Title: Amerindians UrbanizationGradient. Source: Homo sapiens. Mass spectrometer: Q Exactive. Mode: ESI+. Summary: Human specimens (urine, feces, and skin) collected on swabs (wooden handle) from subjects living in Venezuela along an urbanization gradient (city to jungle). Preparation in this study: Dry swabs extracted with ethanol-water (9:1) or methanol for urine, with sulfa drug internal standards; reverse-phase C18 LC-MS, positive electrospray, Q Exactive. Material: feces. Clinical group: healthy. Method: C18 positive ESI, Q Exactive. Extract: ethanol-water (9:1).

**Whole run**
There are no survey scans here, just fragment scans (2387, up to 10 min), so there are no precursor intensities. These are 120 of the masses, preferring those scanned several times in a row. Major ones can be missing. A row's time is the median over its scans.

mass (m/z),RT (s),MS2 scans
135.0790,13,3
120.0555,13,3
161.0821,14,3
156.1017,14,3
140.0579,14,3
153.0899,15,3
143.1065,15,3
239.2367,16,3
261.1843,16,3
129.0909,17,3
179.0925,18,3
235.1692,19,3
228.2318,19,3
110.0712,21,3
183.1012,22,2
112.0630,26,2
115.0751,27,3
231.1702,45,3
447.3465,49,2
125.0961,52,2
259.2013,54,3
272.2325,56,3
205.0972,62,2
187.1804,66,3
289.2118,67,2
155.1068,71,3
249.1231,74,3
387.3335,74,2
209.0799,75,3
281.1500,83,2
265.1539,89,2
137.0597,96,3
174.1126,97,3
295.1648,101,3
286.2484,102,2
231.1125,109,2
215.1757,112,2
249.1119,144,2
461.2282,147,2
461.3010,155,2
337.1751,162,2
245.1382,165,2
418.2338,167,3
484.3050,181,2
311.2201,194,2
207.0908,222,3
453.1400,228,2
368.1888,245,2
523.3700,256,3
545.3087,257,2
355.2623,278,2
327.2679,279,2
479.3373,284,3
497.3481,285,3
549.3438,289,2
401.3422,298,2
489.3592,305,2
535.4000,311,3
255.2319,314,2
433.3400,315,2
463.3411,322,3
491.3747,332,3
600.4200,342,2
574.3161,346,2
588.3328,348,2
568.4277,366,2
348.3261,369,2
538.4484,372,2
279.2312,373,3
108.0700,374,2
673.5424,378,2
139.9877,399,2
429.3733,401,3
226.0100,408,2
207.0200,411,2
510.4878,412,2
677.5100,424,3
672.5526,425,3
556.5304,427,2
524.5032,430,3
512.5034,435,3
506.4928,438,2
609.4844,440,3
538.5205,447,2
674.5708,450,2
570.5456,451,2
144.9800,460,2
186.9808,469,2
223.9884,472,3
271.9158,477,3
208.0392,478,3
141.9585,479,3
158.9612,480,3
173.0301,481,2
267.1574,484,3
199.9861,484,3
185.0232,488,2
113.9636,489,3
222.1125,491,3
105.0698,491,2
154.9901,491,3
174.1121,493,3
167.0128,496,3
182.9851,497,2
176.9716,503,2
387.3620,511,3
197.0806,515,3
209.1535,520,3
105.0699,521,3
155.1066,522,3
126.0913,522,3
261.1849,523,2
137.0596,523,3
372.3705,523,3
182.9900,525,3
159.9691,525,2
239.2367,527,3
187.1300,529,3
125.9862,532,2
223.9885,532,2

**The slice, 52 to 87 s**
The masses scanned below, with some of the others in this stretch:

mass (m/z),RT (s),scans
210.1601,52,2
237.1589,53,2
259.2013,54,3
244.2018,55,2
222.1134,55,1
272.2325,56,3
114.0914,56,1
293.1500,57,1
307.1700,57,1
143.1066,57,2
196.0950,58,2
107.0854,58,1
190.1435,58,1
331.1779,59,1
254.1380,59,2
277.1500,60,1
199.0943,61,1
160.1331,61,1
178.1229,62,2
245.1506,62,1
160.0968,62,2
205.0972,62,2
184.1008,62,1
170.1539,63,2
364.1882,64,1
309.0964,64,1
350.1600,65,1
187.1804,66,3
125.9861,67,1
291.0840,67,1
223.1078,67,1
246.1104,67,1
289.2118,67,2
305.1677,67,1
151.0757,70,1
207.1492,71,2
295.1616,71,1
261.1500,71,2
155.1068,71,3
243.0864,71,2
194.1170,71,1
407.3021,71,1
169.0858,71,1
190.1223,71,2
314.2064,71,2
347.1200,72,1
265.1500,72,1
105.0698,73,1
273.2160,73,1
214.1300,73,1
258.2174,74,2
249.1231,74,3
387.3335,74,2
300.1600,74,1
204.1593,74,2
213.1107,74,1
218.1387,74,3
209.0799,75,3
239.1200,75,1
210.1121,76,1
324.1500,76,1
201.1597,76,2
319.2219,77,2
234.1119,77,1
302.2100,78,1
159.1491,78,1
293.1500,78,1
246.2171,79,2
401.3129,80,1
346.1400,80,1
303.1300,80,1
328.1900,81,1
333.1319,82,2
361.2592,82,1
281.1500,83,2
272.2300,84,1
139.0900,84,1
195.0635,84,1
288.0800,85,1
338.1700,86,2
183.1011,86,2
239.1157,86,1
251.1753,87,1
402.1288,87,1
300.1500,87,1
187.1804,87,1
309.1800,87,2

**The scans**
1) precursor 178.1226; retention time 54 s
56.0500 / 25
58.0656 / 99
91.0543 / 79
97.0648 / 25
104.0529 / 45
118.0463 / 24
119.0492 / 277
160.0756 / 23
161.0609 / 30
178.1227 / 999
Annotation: Ion formula C11H16NO+; adduct and structure open. May be an in-source fragment.
Annotated peaks: 178.1227: C11H16NO+ precursor; 119.0492: C8H7O+ (C3H9N lost); 97.0648: C6H9O+ (C5H7N lost); 91.0543: C7H7+ (C4H9NO lost); 58.0656: C3H8N+; 56.0500: C3H6N+

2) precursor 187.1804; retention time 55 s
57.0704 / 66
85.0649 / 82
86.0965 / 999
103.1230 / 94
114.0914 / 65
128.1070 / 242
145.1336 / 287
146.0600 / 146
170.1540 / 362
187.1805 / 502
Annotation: Likely formula C10H22N2O ([M+H]+, ion C10H23N2O+).
Structure candidates for C10H22N2O [M+H]+, most likely first: C5:0 Cadaverine, CCCCC(=O)NCCCCCN (in silico) (6%); N-(5-aminopentyl)-3-methylbutanamide, CC(C)CC(=O)NCCCCCN (in silico) (5%); not listed (89%)
Annotated peaks: 187.1805: C10H23N2O+ precursor; 170.1540: C10H20NO+ (NH3 lost); 145.1336: C7H17N2O+ (C3H6 lost); 128.1070: C7H14NO+ (C3H9N lost); 114.0914: C6H12NO+ (C4H11N lost); 103.1230: C5H15N2+ (C5H8O lost); 86.0965: C5H12N+; 85.0649: C5H9O+; 57.0704: C4H9+

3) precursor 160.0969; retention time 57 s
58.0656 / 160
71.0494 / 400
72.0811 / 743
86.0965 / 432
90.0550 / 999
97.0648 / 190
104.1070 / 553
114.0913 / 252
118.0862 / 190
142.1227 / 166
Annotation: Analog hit: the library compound | CCCC(NC(=O)CC)C(=O)O | [M+H]+ | delta -14.0157 | -CH2. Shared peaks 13, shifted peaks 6. That gives C7H13NO3 ([M+H]+). The scaffold is a hypothesis.
Annotated peaks: 118.0862: C5H12NO2+ (C2H2O lost); 114.0913: C6H12NO+ (CH2O2 lost); 104.1070: C5H14NO+ (C2O2 lost); 97.0648: C6H9O+ (CH5NO2 lost); 90.0550: C3H8NO2+ (C4H6O lost); 86.0965: C5H12N+ (C2H2O3 lost); 72.0811: C4H10N+ (C3H4O3 lost); 71.0494: C4H7O+ (C3H7NO2 lost); 58.0656: C3H8N+

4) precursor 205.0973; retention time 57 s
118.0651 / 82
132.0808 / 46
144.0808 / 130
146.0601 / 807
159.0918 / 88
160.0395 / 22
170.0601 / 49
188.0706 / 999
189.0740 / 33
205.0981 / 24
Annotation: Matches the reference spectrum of Tryptophan. Formula C11H12N2O2, ion [M+H]+, structure c12ccccc1[nH]cc2CC(N)C(=O)O. The spectrum does not separate it from O=C(O)CNCc1c[nH]c2ccccc12.
Annotated peaks: 205.0981: C11H13N2O2+ precursor; 188.0706: C11H10NO2+ (NH3 lost); 170.0601: C11H8NO+ (H2O + NH3 lost); 159.0918: C10H11N2+ (CH2O2 lost); 146.0601: C9H8NO+ (C2H5NO lost); 144.0808: C10H10N+ (CH3NO2 lost); 132.0808: C9H10N+ (C2H3NO2 lost); 118.0651: C8H8N+ (C3H5NO2 lost)

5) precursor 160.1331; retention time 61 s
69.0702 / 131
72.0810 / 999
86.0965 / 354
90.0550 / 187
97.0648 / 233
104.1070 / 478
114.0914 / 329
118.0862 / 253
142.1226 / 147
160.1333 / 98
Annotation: Ion formula C8H18NO2+; adduct and structure open.
Annotated peaks: 160.1333: C8H18NO2+ precursor; 142.1226: C8H16NO+ (H2O lost); 118.0862: C5H12NO2+ (C3H6 lost); 114.0914: C6H12NO+ (C2H6O lost); 104.1070: C5H14NO+ (C3H4O lost); 97.0648: C6H9O+; 90.0550: C3H8NO2+ (C5H10 lost); 86.0965: C5H12N+ (C3H6O2 lost); 72.0810: C4H10N+ (C4H8O2 lost); 69.0702: C5H9+ (C3H9NO2 lost)

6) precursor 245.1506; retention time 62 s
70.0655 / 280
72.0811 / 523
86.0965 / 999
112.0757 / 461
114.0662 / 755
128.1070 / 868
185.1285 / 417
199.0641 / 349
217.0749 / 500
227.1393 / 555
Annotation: Tentative composition C11H21N2O4+. A better scan would help confirm this.
Annotated peaks: 227.1393: C11H19N2O3+ (H2O lost); 185.1285: C9H17N2O2+ (C2H4O2 lost); 128.1070: C7H14NO+; 112.0757: C6H10NO+; 86.0965: C5H12N+; 72.0811: C4H10N+; 70.0655: C4H8N+

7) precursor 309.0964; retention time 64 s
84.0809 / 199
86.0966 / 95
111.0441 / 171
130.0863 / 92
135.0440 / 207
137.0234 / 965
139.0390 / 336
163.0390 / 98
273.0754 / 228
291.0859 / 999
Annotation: Precursor loses H2O to 291.0859, 2 H2O to 273.0754. Fragments with one fitting formula: 86.0966 C5H12N+, 84.0809 C5H10N+. Tentative formulas, best first: C9H18N4O6P+, score 0.12.

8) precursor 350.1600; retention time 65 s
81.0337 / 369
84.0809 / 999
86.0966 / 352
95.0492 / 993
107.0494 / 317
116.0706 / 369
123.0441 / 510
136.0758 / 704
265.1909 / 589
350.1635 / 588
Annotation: Fragments with one fitting formula: 116.0706 C5H10NO2+, 86.0966 C5H12N+, 84.0809 C5H10N+.

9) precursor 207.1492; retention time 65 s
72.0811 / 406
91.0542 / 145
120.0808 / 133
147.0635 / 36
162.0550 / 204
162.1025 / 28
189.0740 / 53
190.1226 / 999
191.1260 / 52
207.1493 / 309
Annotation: Likely formula C12H18N2O ([M+H]+, ion C12H19N2O+). Likely class: Benzene and substituted derivatives.
Structure candidates for C12H18N2O [M+H]+, most likely first: N-(4-aminobutyl)-2-phenylacetamide, NCCCCNC(=O)Cc1ccccc1 (in silico) (22%); not listed (78%)
Annotated peaks: 207.1493: C12H19N2O+ precursor; 190.1226: C12H16NO+ (NH3 lost); 120.0808: C8H10N+ (C4H9NO lost); 91.0542: C7H7+; 72.0811: C4H10N+

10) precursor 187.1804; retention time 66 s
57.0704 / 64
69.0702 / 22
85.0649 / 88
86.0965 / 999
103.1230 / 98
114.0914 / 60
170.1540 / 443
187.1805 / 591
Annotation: Ion formula C10H23N2O+; adduct and structure open.
Annotated peaks: 187.1805: C10H23N2O+ precursor; 170.1540: C10H20NO+ (NH3 lost); 114.0914: C6H12NO+ (C4H11N lost); 103.1230: C5H15N2+ (C5H8O lost); 86.0965: C5H12N+; 85.0649: C5H9O+; 57.0704: C4H9+

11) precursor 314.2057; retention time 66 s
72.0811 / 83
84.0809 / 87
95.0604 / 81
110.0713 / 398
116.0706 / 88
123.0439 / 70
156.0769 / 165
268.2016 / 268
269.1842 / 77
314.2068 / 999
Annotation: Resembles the [M+H]+ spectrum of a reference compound (CCCCCCCCC(=O)NC(Cc1c[nH]cn1)C(=O)O, m/z 296.1969); the precursor differs by +H2O. (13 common, 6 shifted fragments) Ion formula C15H28N3O4+. The link is tentative.
Annotated peaks: 314.2068: C15H28N3O4+ precursor; 268.2016: C14H26N3O2+ (CH2O2 lost); 156.0769: C6H10N3O2+; 116.0706: C5H10NO2+; 110.0713: C5H8N3+; 95.0604: C5H7N2+; 84.0809: C5H10N+; 72.0811: C4H10N+

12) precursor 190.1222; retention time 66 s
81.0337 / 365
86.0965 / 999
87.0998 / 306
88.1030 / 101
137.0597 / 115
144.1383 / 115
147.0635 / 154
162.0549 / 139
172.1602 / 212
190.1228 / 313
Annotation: Comes out with scan 9, and together they fit one molecule, C12H18N2O, as [M+H]+ there and [M+H-NH3]+ here. The ion is then C12H16NO+.
Annotated peaks: 190.1228: C12H16NO+ precursor; 86.0965: C5H12N+; 81.0337: C5H5O+

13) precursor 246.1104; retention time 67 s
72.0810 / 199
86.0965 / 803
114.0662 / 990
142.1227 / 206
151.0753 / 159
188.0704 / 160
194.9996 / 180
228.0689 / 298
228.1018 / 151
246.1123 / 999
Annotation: Fragments with one fitting formula: 86.0965 C5H12N+, 72.0810 C4H10N+.

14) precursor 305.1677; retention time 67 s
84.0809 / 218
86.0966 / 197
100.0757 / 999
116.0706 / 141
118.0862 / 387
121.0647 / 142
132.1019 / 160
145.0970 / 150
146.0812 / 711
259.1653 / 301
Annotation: Fragments with one fitting formula: 118.0862 C5H12NO2+, 86.0966 C5H12N+, 84.0809 C5H10N+. Tentative formulas, best first: C11H26N2NaO6+, score 0.12.

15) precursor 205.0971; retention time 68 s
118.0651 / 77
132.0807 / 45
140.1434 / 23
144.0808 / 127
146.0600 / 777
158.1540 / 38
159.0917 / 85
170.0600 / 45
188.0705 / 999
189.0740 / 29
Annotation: Neutral formula C11H12N2O2 ([M+H]+); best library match Tryptophan, SMILES NC(Cc1c[nH]c2ccccc12)C(=O)O. Alternative with the same formula: O=C(O)CNCc1c[nH]c2ccccc12. (Organoheterocyclic compounds / Indoles and derivatives).
Annotated peaks: 188.0705: C11H10NO2+ (NH3 lost); 170.0600: C11H8NO+ (H2O + NH3 lost); 159.0917: C10H11N2+ (CH2O2 lost); 146.0600: C9H8NO+ (C2H5NO lost); 144.0808: C10H10N+ (CH3NO2 lost); 132.0807: C9H10N+ (C2H3NO2 lost); 118.0651: C8H8N+ (C3H5NO2 lost)

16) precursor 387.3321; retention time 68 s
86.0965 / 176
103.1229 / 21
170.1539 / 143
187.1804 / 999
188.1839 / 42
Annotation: Tentative formulas, best first: C20H43N4O3+, score 0.50. The first would be C20H42N4O3 as [M+H]+. Under C20H43N4O3+: fragment formulas: 187.1804 C10H23N2O+, 170.1539 C10H20NO+, 86.0965 C5H12N+.

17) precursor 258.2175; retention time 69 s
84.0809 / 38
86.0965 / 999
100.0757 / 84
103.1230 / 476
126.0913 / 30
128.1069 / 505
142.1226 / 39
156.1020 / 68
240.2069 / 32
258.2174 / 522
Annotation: Likely formula C13H27N3O2 ([M+H]+, ion C13H28N3O2+). Likely class: Carboxylic acids and derivatives.
Structure candidates for C13H27N3O2 [M+H]+, most likely first: CC(=O)NC(CC(C)C)C(=O)NCCCCCN (in silico) (10%); CCC(C)C(NC(C)=O)C(=O)NCCCCCN (in silico) (8%); not listed (82%)
Annotated peaks: 258.2174: C13H28N3O2+ precursor; 156.1020: C8H14NO2+; 128.1069: C7H14NO+; 103.1230: C5H15N2+; 100.0757: C5H10NO+; 86.0965: C5H12N+

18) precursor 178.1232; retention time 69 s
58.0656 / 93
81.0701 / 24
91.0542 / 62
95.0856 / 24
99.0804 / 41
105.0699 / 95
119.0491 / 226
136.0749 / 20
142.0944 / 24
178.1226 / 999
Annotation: Ion formula C11H16NO+; adduct and structure open.
Structure candidates for C11H16NO [M]+, most likely first: (2-formylphenyl)methyl-trimethylazanium, C[N+](C)(C)Cc1ccccc1C=O (16%); trimethyl(phenacyl)azanium, C[N+](C)(C)CC(=O)c1ccccc1 (9%); (3-formylphenyl)methyl-trimethylazanium, C[N+](C)(C)Cc1cccc(C=O)c1 (6%); not listed (69%)
Annotated peaks: 178.1226: C11H16NO+ precursor; 136.0749: C8H10NO+ (C3H6 lost); 119.0491: C8H7O+ (C3H9N lost); 105.0699: C8H9+ (C3H7NO lost); 99.0804: C6H11O+ (C5H5N lost); 95.0856: C7H11+ (C4H5NO lost); 91.0542: C7H7+ (C4H9NO lost); 81.0701: C6H9+ (C5H7NO lost); 58.0656: C3H8N+

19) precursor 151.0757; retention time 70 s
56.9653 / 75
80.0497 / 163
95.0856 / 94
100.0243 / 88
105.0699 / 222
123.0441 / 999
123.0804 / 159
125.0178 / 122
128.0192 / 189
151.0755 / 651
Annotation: Ion formula C9H11O2+; adduct and structure open.
Annotated peaks: 151.0755: C9H11O2+ precursor; 123.0804: C8H11O+ (CO lost); 123.0441: C7H7O2+ (C2H4 lost); 105.0699: C8H9+ (CH2O2 lost); 95.0856: C7H11+ (C2O2 lost)

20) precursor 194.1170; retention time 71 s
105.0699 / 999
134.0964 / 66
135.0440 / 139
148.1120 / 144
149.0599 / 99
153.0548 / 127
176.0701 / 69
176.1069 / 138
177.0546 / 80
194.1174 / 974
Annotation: Ion formula C11H16NO2+; adduct and structure open.
Annotated peaks: 194.1174: C11H16NO2+ precursor; 176.1069: C11H14NO+ (H2O lost); 149.0599: C9H9O2+ (C2H7N lost); 148.1120: C10H14N+ (CH2O2 lost); 135.0440: C8H7O2+ (C3H9N lost); 134.0964: C9H12N+ (C2H4O2 lost); 105.0699: C8H9+ (C3H7NO2 lost)

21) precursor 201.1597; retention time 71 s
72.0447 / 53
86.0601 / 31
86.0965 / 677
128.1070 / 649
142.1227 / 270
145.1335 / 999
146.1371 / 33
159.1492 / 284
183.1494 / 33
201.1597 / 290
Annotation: Level 2: C10H20N2O2 | [M+H]+ | CCC(=O)NCCCCCNC(C)=O.
Annotated peaks: 201.1597: C10H21N2O2+ precursor; 183.1494: C10H19N2O+ (H2O lost); 159.1492: C8H19N2O+ (C2H2O lost); 145.1335: C7H17N2O+ (*NCCCCCNC(C)=O); 142.1227: C8H16NO+ (*CCCCCNC(=O)CC); 128.1070: C7H14NO+ (C3H7NO lost); 86.0965: C5H12N+; 86.0601: C4H8NO+; 72.0447: C3H6NO+

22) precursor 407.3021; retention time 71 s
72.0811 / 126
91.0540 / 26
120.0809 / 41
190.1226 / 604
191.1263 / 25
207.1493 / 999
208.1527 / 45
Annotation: Tentative composition C22H39N4O3+.
Annotated peaks: 207.1493: C12H19N2O+; 190.1226: C12H16NO+; 120.0809: C8H10N+; 72.0811: C4H10N+

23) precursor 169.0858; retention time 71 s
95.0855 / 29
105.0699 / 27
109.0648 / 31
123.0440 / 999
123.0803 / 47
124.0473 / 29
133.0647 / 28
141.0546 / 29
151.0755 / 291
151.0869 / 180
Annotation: Ion formula C9H13O3+; adduct and structure open.
Annotated peaks: 151.0755: C9H11O2+ (H2O lost); 123.0803: C8H11O+ (CH2O2 lost); 123.0440: C7H7O2+ (C2H6O lost)

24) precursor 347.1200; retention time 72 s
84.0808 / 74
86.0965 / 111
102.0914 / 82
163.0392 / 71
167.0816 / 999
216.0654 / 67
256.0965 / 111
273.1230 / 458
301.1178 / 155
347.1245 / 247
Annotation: Fragments with one fitting formula: 86.0965 C5H12N+, 84.0808 C5H10N+.

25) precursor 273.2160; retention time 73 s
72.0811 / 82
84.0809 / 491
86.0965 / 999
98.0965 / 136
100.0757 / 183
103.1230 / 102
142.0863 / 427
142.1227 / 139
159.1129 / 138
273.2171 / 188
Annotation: Likely formula C14H28N2O3 ([M+H]+, ion C14H29N2O3+).
Annotated peaks: 273.2171: C14H29N2O3+ precursor; 159.1129: C7H15N2O2+; 142.1227: C8H16NO+; 142.0863: C7H12NO2+; 103.1230: C5H15N2+; 100.0757: C5H10NO+; 98.0965: C6H12N+; 86.0965: C5H12N+; 84.0809: C5H10N+; 72.0811: C4H10N+

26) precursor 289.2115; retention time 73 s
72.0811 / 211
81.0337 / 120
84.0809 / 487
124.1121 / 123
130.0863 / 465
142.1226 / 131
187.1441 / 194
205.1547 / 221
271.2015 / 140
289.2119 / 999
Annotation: Likely formula C14H28N2O4 ([M+H]+, ion C14H29N2O4+).
Annotated peaks: 289.2119: C14H29N2O4+ precursor; 271.2015: C14H27N2O3+ (H2O lost); 205.1547: C9H21N2O3+ (C5H8O lost); 187.1441: C9H19N2O2+; 142.1226: C8H16NO+; 130.0863: C6H12NO2+; 124.1121: C8H14N+; 84.0809: C5H10N+; 81.0337: C5H5O+; 72.0811: C4H10N+

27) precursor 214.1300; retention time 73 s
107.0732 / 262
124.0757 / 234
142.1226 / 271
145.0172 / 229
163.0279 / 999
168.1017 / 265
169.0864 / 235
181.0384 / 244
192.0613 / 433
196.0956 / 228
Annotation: No confident match or formula.

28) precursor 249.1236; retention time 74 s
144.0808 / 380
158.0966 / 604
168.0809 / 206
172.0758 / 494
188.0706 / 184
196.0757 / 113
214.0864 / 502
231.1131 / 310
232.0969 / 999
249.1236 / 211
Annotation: Likely formula C13H16N2O3 ([M+H]+, ion C13H17N2O3+).
Structure candidates for C13H16N2O3 [M+H]+, most likely first: 2-amino-3-[2-(2-hydroxyethyl)-1H-indol-3-yl]propanoic acid, NC(Cc1c(CCO)[nH]c2ccccc12)C(=O)O (19%); NC(CC12OCCC1Nc1ccccc12)C(=O)O (3%); NC(CC12CCOC1Nc1ccccc12)C(=O)O (3%); not listed (75%)
Annotated peaks: 249.1236: C13H17N2O3+ precursor; 232.0969: C13H14NO3+ (NH3 lost); 231.1131: C13H15N2O2+ (H2O lost); 214.0864: C13H12NO2+ (H2O + NH3 lost); 196.0757: C13H10NO+ (2 H2O + NH3 lost); 188.0706: C11H10NO2+ (C2H7NO lost); 172.0758: C11H10NO+ (C2H7NO2 lost); 168.0809: C12H10N+; 158.0966: C11H12N+ (C2H5NO3 lost); 144.0808: C10H10N+

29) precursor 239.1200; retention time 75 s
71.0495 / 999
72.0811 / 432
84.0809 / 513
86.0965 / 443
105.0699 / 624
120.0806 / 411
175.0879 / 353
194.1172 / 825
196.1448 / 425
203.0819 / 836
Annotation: Fragments with one fitting formula: 120.0806 C8H10N+, 105.0699 C8H9+, 86.0965 C5H12N+, 84.0809 C5H10N+, 72.0811 C4H10N+, 71.0495 C4H7O+.

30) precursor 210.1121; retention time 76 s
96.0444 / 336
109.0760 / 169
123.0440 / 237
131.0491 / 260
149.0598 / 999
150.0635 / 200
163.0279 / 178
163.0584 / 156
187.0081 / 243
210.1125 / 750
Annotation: Ion formula C11H16NO3+; adduct and structure open.
Annotated peaks: 210.1125: C11H16NO3+ precursor; 149.0598: C9H9O2+ (C2H7NO lost); 131.0491: C9H7O+; 123.0440: C7H7O2+ (C4H9NO lost); 96.0444: C5H6NO+

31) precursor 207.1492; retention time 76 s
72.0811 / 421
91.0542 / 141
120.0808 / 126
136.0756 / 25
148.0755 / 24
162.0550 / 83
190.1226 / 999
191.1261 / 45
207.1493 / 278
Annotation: Likely formula C12H18N2O ([M+H]+, ion C12H19N2O+). Likely class: Benzene and substituted derivatives.
Structure candidates for C12H18N2O [M+H]+, most likely first: N-(4-aminobutyl)-2-phenylacetamide, NCCCCNC(=O)Cc1ccccc1 (in silico) (22%); not listed (78%)
Annotated peaks: 207.1493: C12H19N2O+ precursor; 190.1226: C12H16NO+ (NH3 lost); 120.0808: C8H10N+ (C4H9NO lost); 91.0542: C7H7+; 72.0811: C4H10N+

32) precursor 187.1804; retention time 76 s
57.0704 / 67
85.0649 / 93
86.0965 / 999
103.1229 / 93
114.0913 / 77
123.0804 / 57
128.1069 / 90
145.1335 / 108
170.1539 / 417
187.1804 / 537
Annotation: Ion formula C10H23N2O+; adduct and structure open.
Annotated peaks: 187.1804: C10H23N2O+ precursor; 170.1539: C10H20NO+ (NH3 lost); 145.1335: C7H17N2O+ (C3H6 lost); 128.1069: C7H14NO+ (C3H9N lost); 114.0913: C6H12NO+ (C4H11N lost); 103.1229: C5H15N2+ (C5H8O lost); 86.0965: C5H12N+; 85.0649: C5H9O+; 57.0704: C4H9+

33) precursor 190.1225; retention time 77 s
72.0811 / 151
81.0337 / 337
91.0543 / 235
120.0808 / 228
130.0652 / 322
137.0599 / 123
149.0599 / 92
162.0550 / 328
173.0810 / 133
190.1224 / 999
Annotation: Appears at about the same time as scan 9, and the two masses fit one molecule, C12H18N2O, as [M+H]+ there and [M+H-NH3]+ here. So this ion is probably C12H16NO+.
Structure candidates, most likely first: Ciclopirox, Cc1cc(C2CCCCC2)n(O)c(=O)c1 as [M+H-H2O]+ (10%); 3-(4-propan-2-yl-1H-pyrrol-2-yl)cyclopent-2-en-1-one, CC(C)c1c[nH]c(C2=CC(=O)CC2)c1 as [M+H]+ (7%); not listed (83%)
Annotated peaks: 190.1224: C12H16NO+ precursor; 130.0652: C9H8N+ (C3H8O lost); 120.0808: C8H10N+ (C4H6O lost); 91.0543: C7H7+ (C5H9NO lost); 81.0337: C5H5O+; 72.0811: C4H10N+

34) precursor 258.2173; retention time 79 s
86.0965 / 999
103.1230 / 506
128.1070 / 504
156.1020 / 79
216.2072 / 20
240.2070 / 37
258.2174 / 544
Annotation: Likely formula C13H27N3O2 ([M+H]+, ion C13H28N3O2+). Likely class: Carboxylic acids and derivatives.
Structure candidates for C13H27N3O2 [M+H]+, most likely first: CC(=O)NC(CC(C)C)C(=O)NCCCCCN (in silico) (10%); CCC(C)C(NC(C)=O)C(=O)NCCCCCN (in silico) (8%); not listed (82%)
Annotated peaks: 258.2174: C13H28N3O2+ precursor; 156.1020: C8H14NO2+; 128.1070: C7H14NO+; 103.1230: C5H15N2+; 86.0965: C5H12N+

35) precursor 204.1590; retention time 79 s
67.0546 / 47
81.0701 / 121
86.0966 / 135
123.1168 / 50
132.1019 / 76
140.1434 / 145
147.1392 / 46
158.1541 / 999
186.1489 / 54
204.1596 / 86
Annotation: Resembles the [M+H]+ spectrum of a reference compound (CC(C)CC(NCC(O)C(O)CO)C(=O)O, m/z 236.1492); the precursor differs by -O2. 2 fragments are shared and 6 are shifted. Ion C10H22NO3+, neutral C10H21NO3. The formula is firmer than the structure.
Annotated peaks: 204.1596: C10H22NO3+ precursor; 186.1489: C10H20NO2+ (H2O lost); 158.1541: C9H20NO+ (CH2O2 lost); 140.1434: C9H18N+ (CH2O2 + H2O lost); 132.1019: C6H14NO2+ (C4H8O lost); 86.0966: C5H12N+

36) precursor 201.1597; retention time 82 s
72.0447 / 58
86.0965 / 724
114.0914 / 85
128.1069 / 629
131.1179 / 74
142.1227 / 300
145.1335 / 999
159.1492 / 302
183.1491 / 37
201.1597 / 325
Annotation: C10H20N2O2, [M+H]+, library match (level 2). SMILES CCC(=O)NCCCCCNC(C)=O.
Annotated peaks: 201.1597: C10H21N2O2+ precursor; 183.1491: C10H19N2O+ (H2O lost); 159.1492: C8H19N2O+ (C2H2O lost); 145.1335: C7H17N2O+ (*NCCCCCNC(C)=O); 142.1227: C8H16NO+ (*CCCCCNC(=O)CC); 131.1179: C6H15N2O+ (C4H6O lost); 128.1069: C7H14NO+ (C3H7NO lost); 114.0914: C6H12NO+ (C4H9NO lost); 86.0965: C5H12N+; 72.0447: C3H6NO+

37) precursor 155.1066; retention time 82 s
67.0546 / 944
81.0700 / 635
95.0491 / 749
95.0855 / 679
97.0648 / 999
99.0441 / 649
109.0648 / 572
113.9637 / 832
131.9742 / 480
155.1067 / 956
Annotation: Likely formula C9H14O2 ([M+H]+, ion C9H15O2+).
Annotated peaks: 155.1067: C9H15O2+ precursor; 109.0648: C7H9O+ (C2H6O lost); 99.0441: C5H7O2+ (C4H8 lost); 97.0648: C6H9O+ (C3H6O lost); 95.0855: C7H11+ (C2H4O2 lost); 95.0491: C6H7O+ (C3H8O lost); 81.0700: C6H9+ (C3H6O2 lost); 67.0546: C5H7+ (C4H8O2 lost)

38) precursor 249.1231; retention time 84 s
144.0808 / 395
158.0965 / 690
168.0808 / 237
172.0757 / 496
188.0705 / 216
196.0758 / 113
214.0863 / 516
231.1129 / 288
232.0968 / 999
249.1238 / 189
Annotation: Likely formula C13H16N2O3 ([M+H]+, ion C13H17N2O3+).
Structure candidates for C13H16N2O3 [M+H]+, most likely first: 2-amino-3-[2-(2-hydroxyethyl)-1H-indol-3-yl]propanoic acid, NC(Cc1c(CCO)[nH]c2ccccc12)C(=O)O (19%); NC(CC12OCCC1Nc1ccccc12)C(=O)O (3%); NC(CC12CCOC1Nc1ccccc12)C(=O)O (3%); not listed (75%)
Annotated peaks: 249.1238: C13H17N2O3+ precursor; 232.0968: C13H14NO3+ (NH3 lost); 231.1129: C13H15N2O2+ (H2O lost); 214.0863: C13H12NO2+ (H2O + NH3 lost); 196.0758: C13H10NO+ (2 H2O + NH3 lost); 188.0705: C11H10NO2+ (C2H7NO lost); 172.0757: C11H10NO+ (C2H7NO2 lost); 168.0808: C12H10N+; 158.0965: C11H12N+ (C2H5NO3 lost); 144.0808: C10H10N+

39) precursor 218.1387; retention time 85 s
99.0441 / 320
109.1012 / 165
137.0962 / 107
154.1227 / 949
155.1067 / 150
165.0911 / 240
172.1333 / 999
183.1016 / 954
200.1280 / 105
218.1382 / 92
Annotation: Ion formula C10H20NO4+; adduct and structure open. Likely class: Carboxylic acids and derivatives.
Annotated peaks: 218.1382: C10H20NO4+ precursor; 200.1280: C10H18NO3+ (H2O lost); 183.1016: C10H15O3+ (H2O + NH3 lost); 172.1333: C9H18NO2+ (CH2O2 lost); 165.0911: C10H13O2+ (2 H2O + NH3 lost); 155.1067: C9H15O2+ (CH5NO2 lost); 154.1227: C9H16NO+ (CH2O2 + H2O lost); 137.0962: C9H13O+; 109.1012: C8H13+; 99.0441: C5H7O2+

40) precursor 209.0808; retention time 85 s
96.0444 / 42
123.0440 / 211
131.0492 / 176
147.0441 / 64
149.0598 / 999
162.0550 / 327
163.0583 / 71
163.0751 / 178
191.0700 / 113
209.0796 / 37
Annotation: Ion formula C11H13O4+; adduct and structure open.
Annotated peaks: 209.0796: C11H13O4+ precursor; 191.0700: C11H11O3+ (H2O lost); 163.0751: C10H11O2+ (CH2O2 lost); 149.0598: C9H9O2+ (C2H4O2 lost); 147.0441: C9H7O2+ (C2H6O2 lost); 131.0492: C9H7O+ (C2H6O3 lost); 123.0440: C7H7O2+ (C4H6O2 lost)

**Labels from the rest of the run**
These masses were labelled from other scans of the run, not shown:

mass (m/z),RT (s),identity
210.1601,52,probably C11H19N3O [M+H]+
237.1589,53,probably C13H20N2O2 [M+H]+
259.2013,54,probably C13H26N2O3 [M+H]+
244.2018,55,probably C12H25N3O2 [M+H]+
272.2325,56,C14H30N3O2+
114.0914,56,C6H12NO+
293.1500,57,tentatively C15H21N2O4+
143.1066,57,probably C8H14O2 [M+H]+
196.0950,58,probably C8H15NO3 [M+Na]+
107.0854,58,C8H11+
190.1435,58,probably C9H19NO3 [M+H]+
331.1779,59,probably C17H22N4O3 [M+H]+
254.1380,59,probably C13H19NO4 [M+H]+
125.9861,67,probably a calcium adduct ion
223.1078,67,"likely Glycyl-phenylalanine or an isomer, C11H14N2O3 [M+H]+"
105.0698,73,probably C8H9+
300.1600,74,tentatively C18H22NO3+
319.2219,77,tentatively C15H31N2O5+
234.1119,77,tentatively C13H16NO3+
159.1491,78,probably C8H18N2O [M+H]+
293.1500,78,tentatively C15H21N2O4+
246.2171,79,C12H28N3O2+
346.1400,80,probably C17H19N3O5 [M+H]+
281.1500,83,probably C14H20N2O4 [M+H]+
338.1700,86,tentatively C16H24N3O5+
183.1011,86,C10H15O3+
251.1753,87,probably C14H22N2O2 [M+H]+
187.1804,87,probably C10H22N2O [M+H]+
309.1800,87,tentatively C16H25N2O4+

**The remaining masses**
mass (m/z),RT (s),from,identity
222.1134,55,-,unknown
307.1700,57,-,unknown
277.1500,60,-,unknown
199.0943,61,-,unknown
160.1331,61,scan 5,C8H18NO2+
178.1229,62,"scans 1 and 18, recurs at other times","C11H16NO+ (perhaps background, or a peak's tail)"
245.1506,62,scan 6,tentatively C11H21N2O4+
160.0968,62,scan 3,probably C7H13NO3 [M+H]+
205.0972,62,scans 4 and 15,"putatively Tryptophan or an isomer, C11H12N2O2 [M+H]+"
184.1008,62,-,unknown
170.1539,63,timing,probably [M+H-NH3]+ of the molecule that gives 187.1804 (C10H22N2O)
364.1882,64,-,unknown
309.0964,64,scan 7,unknown
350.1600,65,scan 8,unknown
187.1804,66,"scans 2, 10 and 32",probably C10H22N2O [M+H]+
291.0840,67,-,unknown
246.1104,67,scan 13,unknown
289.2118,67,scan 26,probably C14H28N2O4 [M+H]+
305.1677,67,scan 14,unknown
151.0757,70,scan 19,C9H11O2+
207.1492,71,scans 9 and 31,probably C12H18N2O [M+H]+
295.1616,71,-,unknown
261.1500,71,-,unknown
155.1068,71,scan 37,probably C9H14O2 [M+H]+
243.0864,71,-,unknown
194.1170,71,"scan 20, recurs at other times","C11H16NO2+ (perhaps background, or a peak's tail)"
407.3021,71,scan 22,tentatively C22H39N4O3+
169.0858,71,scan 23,C9H13O3+
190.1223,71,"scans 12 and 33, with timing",probably [M+H-NH3]+ of the molecule that gives 207.1492 (C12H18N2O)
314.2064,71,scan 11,C15H28N3O4+
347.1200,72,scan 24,unknown
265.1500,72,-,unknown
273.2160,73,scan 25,probably C14H28N2O3 [M+H]+
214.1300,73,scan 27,unknown
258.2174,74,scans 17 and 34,probably C13H27N3O2 [M+H]+
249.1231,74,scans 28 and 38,probably C13H16N2O3 [M+H]+
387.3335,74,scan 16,unknown
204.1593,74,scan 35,probably C10H21NO3 [M+H]+
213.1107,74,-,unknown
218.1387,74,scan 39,C10H20NO4+
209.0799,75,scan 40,C11H13O4+
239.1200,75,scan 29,unknown
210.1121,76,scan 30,C11H16NO3+
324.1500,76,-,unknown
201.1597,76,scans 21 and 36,"putatively CCC(=O)NCCCCCNC(C)=O, C10H20N2O2 [M+H]+"
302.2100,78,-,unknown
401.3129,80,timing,probably [2M+H]+ of the molecule that gives 201.1597 (putatively CCC(=O)NCCCCCNC(C)=O)
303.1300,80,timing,probably [M+Na]+ of the molecule that gives 281.1500 (C14H20N2O4)
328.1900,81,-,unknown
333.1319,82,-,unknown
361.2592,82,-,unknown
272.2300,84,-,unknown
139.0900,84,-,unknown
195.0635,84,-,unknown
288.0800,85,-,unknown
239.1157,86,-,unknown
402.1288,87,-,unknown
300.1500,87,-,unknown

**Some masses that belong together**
- At 66 s, 2 masses probably come from one molecule, C10H22N2O: 187.1804 [M+H]+ and 170.1539 [M+H-NH3]+.
- At 71 s, 2 masses probably come from one molecule, C12H18N2O: 207.1492 [M+H]+ and 190.1223 [M+H-NH3]+.
- At 76 s, 2 masses probably come from one molecule, putatively CCC(=O)NCCCCCNC(C)=O (C10H20N2O2): 201.1597 [M+H]+ and 401.3129 [2M+H]+.
- At 83 s, 2 masses probably come from one molecule, C14H20N2O4: 281.1500 [M+H]+ and 303.1300 [M+Na]+.